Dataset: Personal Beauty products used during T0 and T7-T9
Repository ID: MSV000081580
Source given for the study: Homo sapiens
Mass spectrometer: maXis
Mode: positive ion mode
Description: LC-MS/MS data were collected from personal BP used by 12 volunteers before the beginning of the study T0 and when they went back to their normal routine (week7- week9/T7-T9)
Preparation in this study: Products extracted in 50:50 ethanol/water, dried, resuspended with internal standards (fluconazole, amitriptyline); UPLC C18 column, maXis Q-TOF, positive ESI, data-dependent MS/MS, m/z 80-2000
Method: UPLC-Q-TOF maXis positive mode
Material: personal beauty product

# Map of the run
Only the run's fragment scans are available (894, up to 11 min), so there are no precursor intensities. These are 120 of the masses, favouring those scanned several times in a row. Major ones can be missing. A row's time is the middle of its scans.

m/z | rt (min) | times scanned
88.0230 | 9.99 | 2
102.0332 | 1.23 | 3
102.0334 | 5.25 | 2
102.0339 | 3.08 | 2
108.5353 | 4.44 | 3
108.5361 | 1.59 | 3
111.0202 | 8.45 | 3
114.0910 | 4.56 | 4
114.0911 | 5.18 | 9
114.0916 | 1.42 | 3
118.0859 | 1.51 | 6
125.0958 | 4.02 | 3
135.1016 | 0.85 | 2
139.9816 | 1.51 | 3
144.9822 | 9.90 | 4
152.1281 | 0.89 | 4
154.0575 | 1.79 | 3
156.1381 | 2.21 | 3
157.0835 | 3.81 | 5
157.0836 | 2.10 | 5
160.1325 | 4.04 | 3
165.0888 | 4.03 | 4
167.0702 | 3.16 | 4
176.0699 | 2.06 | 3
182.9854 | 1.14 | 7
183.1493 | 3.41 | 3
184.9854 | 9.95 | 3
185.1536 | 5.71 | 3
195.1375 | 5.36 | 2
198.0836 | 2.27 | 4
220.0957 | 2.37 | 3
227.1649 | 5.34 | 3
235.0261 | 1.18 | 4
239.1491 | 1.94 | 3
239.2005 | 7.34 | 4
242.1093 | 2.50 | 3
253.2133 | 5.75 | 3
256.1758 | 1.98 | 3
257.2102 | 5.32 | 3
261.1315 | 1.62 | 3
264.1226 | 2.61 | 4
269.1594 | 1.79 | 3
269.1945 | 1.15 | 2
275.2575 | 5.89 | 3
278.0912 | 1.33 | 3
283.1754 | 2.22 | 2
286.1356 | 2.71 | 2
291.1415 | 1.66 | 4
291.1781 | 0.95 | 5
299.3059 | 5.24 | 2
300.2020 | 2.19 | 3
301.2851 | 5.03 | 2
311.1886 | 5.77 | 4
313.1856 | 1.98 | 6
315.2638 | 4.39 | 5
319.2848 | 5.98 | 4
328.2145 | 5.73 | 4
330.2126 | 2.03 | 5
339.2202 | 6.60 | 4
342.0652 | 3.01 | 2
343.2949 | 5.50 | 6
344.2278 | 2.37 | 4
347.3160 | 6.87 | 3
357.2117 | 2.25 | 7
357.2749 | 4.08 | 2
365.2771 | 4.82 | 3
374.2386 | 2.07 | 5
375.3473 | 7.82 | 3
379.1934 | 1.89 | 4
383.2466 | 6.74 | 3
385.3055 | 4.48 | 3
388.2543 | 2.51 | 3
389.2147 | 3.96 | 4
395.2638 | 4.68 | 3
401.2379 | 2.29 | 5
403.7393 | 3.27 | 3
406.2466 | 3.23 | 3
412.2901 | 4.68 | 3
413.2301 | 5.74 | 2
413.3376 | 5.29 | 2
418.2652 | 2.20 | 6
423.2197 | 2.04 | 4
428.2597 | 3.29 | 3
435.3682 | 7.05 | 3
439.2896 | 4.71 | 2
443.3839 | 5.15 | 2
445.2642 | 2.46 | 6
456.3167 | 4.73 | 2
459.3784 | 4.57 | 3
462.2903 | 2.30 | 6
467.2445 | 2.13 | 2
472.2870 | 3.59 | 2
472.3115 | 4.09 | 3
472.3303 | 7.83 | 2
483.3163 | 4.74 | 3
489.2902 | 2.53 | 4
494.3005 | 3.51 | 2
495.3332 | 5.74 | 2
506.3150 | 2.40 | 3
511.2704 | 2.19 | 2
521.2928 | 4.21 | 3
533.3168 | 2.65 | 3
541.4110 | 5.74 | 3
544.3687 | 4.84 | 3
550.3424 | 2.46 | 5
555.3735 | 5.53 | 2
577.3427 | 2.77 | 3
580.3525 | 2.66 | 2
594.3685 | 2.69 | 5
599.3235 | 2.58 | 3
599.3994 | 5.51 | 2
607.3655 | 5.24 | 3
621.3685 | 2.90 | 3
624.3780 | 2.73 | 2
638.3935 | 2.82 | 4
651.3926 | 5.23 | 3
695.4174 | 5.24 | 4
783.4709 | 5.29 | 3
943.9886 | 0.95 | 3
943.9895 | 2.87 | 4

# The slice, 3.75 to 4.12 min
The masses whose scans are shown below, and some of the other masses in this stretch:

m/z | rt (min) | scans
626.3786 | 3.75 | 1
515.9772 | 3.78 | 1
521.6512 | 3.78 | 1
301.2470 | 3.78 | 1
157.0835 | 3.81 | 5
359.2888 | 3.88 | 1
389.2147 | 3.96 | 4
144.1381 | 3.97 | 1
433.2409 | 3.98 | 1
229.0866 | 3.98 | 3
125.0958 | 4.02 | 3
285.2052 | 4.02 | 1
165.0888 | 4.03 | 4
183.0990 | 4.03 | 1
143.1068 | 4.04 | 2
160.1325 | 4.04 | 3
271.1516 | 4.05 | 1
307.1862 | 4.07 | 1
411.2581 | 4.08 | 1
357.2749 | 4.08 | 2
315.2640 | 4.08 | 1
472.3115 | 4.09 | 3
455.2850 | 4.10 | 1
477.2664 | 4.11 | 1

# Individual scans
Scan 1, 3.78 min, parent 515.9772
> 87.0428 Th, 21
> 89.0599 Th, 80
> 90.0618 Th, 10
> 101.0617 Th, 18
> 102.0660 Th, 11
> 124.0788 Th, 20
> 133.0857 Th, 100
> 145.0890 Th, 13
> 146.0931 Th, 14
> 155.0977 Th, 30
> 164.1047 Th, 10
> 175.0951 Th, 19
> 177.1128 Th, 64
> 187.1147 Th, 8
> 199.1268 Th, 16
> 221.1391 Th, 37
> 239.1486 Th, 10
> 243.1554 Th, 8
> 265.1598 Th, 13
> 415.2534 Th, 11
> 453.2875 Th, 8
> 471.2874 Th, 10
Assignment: Low-mass fragments fit 89.0599 C4H9O2+, 87.0428 C4H7O2+. No formula scored well. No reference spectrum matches.

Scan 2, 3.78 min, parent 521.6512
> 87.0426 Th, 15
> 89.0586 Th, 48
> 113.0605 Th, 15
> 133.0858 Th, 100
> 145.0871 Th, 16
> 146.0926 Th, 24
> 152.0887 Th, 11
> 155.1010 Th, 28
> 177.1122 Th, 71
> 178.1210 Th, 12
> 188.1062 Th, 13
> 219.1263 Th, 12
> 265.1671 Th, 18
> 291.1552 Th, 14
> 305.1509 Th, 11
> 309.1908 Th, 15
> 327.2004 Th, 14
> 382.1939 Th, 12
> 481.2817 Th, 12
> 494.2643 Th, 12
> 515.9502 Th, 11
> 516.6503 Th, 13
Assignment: Low-mass fragments fit 113.0605 C6H9O2+, 89.0586 C4H9O2+, 87.0426 C4H7O2+. No formula scored well. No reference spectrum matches.

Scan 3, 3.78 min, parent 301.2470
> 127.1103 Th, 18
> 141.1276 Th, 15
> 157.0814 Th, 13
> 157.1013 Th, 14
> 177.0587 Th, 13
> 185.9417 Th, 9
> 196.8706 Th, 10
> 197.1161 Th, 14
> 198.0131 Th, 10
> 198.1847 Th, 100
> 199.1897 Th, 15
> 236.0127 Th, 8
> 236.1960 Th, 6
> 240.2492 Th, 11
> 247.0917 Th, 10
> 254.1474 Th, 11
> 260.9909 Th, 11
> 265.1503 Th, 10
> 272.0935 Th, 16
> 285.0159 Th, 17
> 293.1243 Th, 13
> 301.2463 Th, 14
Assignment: Ranked ion formulas (unconfirmed): C16H33N2O3+, score 0.09. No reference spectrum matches.

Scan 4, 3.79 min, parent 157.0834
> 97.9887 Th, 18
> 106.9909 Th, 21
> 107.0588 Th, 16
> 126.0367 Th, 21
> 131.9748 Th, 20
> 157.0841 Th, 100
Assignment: Ion formula probably C6H14NaO3+. This ion alone may not settle the call.

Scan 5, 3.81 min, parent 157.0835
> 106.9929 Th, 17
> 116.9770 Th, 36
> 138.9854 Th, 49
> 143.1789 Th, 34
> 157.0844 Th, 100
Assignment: Ion formula probably C6H14NaO3+. This ion alone may not settle the call.

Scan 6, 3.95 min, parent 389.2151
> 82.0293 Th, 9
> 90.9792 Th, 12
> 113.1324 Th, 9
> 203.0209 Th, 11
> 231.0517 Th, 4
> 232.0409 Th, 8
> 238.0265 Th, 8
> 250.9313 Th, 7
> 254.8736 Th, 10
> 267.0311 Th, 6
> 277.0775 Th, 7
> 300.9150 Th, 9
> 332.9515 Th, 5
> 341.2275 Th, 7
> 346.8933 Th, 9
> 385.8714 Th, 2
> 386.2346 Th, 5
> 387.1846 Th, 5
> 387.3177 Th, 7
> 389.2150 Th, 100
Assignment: Low-mass fragments fit 113.1324 C8H17+, 82.0293 C4H4NO+. No formula scored well. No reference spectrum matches.

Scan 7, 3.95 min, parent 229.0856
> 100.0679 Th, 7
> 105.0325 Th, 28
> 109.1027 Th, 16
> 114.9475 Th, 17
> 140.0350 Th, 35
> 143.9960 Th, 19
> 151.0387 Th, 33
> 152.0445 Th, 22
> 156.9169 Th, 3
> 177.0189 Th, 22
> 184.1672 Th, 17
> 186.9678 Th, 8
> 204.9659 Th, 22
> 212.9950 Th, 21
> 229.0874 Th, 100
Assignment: Composition C14H13O3+; not identified further. This scan alone may not settle the call. Some main peaks are unassigned, so the spectrum may be mixed.

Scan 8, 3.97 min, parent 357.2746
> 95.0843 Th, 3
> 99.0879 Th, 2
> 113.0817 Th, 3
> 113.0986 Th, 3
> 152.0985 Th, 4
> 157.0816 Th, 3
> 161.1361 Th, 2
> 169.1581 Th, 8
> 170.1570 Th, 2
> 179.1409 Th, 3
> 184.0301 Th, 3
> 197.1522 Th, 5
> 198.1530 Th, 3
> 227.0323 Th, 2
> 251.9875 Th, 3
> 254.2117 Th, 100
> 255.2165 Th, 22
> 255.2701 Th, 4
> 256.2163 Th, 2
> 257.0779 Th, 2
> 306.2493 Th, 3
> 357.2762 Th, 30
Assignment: Ranked ion formulas (unconfirmed): C19H37N2O4+, score 0.27. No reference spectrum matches.

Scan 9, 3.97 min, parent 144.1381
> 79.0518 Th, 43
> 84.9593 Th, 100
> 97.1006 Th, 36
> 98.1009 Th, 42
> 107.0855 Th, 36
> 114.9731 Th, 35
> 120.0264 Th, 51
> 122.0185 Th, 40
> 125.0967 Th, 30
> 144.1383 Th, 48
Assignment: Ion formula probably C8H18NO+. Some main peaks are unassigned, so the spectrum may be mixed.

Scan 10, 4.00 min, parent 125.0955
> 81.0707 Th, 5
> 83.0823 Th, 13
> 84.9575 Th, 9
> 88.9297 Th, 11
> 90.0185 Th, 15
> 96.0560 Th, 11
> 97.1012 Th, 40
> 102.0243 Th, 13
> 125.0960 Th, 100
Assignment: Ion formula probably C8H13O+. This scan alone may not settle the call.

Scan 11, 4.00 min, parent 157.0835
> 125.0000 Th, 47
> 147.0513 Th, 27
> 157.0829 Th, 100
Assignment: Ion formula probably C6H14NaO3+. This ion alone may not settle the call.

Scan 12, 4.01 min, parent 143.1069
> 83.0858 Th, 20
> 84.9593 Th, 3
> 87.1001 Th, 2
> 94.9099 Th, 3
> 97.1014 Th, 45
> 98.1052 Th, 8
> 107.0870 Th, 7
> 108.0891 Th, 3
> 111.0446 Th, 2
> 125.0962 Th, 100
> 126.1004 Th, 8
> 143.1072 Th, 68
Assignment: C8H15O2+; most likely C8H14O2 as [M+H]+. No structure assigned. Class: Lactones.
Annotated peaks: 143.1072 = precursor | 125.0962 = C8H13O+ | 97.1014 = C7H13+ | 83.0858 = C6H11+
Structure candidates for C8H14O2 [M+H]+, most likely first: CCCC1CCCC(=O)O1, p=0.38 | gamma-Octanolactone, CCCCC1CCC(=O)O1, p=0.12 | none of these, p=0.50

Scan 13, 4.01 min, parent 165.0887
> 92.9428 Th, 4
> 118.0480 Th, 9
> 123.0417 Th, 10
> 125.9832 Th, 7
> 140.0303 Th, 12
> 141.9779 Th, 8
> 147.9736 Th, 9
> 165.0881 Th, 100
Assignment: Elutes with scan 12, and together they fit one molecule, C8H14O2, as [M+H]+ there and [M+Na]+ here. That would make the ion C8H14NaO2+.

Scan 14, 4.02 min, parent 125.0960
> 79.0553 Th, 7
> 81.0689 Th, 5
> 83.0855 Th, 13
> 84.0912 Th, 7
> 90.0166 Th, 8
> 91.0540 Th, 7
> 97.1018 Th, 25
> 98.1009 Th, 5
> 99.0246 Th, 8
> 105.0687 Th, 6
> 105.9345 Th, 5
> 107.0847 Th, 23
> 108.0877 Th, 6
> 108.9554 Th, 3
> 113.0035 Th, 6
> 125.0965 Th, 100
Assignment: C8H13O+; most likely C8H12O as [M+H]+. No structure assigned. This scan alone may not settle the call.
Annotated peaks: 125.0965 = precursor | 107.0847 = C8H11+ | 97.1018 = C7H13+ | 91.0540 = C7H7+ | 83.0855 = C6H11+ | 81.0689 = C6H9+ | 79.0553 = C6H7+

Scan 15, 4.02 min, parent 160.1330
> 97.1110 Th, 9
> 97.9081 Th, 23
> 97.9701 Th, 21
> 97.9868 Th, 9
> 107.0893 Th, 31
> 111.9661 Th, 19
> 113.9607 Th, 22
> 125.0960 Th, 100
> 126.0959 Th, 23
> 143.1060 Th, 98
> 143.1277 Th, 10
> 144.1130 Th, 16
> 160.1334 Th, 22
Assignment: Appears at about the same time as scan 12, and together they fit one molecule, C8H14O2, as [M+H]+ there and [M+NH4]+ here. That would make the ion C8H18NO2+.
Annotated peaks: 160.1334 = precursor | 143.1060 = C8H15O2+ | 125.0960 = C8H13O+

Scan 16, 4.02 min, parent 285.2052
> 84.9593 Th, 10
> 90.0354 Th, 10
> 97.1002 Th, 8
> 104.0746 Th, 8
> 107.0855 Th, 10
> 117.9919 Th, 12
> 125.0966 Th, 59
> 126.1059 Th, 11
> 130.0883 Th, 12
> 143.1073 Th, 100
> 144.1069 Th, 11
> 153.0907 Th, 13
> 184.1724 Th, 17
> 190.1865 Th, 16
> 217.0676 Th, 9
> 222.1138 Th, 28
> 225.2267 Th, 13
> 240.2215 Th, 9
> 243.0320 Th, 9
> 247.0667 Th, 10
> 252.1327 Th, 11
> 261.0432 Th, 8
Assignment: Elutes with scan 12, and together they fit one molecule, C8H14O2, as [M+H]+ there and [2M+H]+ here. That would make the ion C16H29O4+.
Annotated peaks: 153.0907 = C9H13O2+ | 143.1073 = C8H15O2+ | 125.0966 = C8H13O+ | 107.0855 = C8H11+ | 97.1002 = C7H13+

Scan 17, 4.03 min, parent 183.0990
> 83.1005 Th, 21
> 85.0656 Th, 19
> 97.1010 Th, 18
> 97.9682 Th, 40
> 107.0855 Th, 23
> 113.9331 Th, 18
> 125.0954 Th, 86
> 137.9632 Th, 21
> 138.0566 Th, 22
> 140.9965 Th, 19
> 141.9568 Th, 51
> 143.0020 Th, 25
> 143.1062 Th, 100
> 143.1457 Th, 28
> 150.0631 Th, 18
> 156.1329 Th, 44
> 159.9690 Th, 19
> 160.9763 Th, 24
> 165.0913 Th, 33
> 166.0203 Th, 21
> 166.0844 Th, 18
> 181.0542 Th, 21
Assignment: Low-mass fragments fit 97.1010 C7H13+, 85.0656 C5H9O+. No formula scored well. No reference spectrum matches.

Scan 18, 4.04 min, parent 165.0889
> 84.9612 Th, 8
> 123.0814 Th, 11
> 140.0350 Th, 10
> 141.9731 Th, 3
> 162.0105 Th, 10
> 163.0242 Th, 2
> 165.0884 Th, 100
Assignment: Appears at about the same time as scan 12, and the two masses fit one molecule, C8H14O2, as [M+H]+ there and [M+Na]+ here. That would make the ion C8H14NaO2+.

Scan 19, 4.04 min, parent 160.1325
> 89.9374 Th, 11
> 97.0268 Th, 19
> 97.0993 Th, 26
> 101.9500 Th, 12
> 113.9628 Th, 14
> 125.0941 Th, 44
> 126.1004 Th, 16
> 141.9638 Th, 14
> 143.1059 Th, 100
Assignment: Comes out with scan 12, and together they fit one molecule, C8H14O2, as [M+H]+ there and [M+NH4]+ here. That would make the ion C8H18NO2+.

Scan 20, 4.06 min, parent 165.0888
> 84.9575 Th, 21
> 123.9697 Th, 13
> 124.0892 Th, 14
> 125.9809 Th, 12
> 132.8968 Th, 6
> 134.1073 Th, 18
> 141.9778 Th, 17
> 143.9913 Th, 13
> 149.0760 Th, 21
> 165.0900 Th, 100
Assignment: Appears at about the same time as scan 12, and the two masses fit one molecule, C8H14O2, as [M+H]+ there and [M+Na]+ here. The ion is then C8H14NaO2+.

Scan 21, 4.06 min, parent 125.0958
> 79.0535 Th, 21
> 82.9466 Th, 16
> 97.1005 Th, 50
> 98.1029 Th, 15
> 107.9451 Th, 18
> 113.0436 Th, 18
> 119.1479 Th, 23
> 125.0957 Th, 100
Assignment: Ion formula probably C8H13O+.

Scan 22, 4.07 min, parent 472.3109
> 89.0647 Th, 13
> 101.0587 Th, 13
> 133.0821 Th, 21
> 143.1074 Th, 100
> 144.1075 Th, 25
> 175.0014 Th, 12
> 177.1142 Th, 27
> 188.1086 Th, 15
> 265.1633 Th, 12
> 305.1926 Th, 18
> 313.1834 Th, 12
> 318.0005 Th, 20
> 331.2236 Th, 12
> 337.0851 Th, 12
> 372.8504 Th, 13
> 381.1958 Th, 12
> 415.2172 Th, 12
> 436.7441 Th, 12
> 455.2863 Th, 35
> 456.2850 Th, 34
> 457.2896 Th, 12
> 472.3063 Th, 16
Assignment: Neutral losses: NH3 to 455.2863. Low-mass fragments fit 143.1074 C8H15O2+. No formula scored well. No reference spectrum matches.

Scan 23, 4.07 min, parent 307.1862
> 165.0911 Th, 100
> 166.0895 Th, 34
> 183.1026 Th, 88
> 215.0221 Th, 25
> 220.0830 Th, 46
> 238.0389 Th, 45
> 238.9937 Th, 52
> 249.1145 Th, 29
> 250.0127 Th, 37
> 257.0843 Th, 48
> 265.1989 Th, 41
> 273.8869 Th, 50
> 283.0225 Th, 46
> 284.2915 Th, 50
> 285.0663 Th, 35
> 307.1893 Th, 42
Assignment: Elutes with scan 12, and the two masses fit one molecule, C8H14O2, as [M+H]+ there and [2M+Na]+ here. So this ion is probably C16H28NaO4+.

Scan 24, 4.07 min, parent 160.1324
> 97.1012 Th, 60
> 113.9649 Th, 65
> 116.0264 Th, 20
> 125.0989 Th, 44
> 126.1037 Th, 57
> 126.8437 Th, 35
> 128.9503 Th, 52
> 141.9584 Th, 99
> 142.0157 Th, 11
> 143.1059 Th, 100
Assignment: Appears at about the same time as scan 12, and the two masses fit one molecule, C8H14O2, as [M+H]+ there and [M+NH4]+ here. So this ion is probably C8H18NO2+.

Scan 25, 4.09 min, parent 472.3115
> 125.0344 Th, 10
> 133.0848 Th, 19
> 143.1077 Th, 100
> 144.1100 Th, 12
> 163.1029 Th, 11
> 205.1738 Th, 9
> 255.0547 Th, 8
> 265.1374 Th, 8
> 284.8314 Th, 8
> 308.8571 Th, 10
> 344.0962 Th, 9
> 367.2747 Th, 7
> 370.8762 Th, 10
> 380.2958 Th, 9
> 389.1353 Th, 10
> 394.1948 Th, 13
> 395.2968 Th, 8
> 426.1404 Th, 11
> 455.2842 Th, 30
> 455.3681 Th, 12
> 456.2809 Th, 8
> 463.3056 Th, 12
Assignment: Neutral losses: NH3 to 455.2842. Low-mass fragments fit 143.1077 C8H15O2+. No formula scored well. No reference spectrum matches.

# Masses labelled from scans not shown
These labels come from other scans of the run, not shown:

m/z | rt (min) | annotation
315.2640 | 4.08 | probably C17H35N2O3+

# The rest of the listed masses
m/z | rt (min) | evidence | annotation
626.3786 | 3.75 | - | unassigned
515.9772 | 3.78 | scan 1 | unassigned
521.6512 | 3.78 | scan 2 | unassigned
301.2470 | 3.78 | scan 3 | unassigned
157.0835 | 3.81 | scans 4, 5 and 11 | tentatively C6H14NaO3+
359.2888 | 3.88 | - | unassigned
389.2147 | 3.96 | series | likely a PEG-type polymer or detergent, in a series with steps of C2H4O
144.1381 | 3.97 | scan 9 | tentatively C8H18NO+ (the spectrum may be mixed)
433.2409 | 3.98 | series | likely a PEG-type polymer or detergent, in a series with steps of C2H4O
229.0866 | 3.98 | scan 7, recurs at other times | probably C14H13O3+ (the spectrum may be mixed) (perhaps background, or a peak's tail)
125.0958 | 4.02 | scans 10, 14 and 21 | probably C8H12O [M+H]+
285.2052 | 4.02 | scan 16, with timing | probably [2M+H]+ of the molecule that gives 143.1068 (C8H14O2)
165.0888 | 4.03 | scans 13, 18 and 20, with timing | probably [M+Na]+ of the molecule that gives 143.1068 (C8H14O2)
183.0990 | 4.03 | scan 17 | unassigned
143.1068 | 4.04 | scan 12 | probably C8H14O2 [M+H]+
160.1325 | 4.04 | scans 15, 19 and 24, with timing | probably [M+NH4]+ of the molecule that gives 143.1068 (C8H14O2)
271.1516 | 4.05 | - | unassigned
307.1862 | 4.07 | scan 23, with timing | probably [2M+Na]+ of the molecule that gives 143.1068 (C8H14O2)
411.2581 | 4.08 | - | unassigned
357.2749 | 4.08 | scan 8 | unassigned
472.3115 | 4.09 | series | likely a PEG-type polymer or detergent, in a series with steps of C2H4O
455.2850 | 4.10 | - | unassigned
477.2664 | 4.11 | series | likely a PEG-type polymer or detergent, in a series with steps of C2H4O

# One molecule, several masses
- At 4.04 min, 5 masses probably come from one molecule, C8H14O2: 143.1068 [M+H]+, 165.0888 [M+Na]+, 160.1325 [M+NH4]+, 285.2052 [2M+H]+ and 307.1862 [2M+Na]+.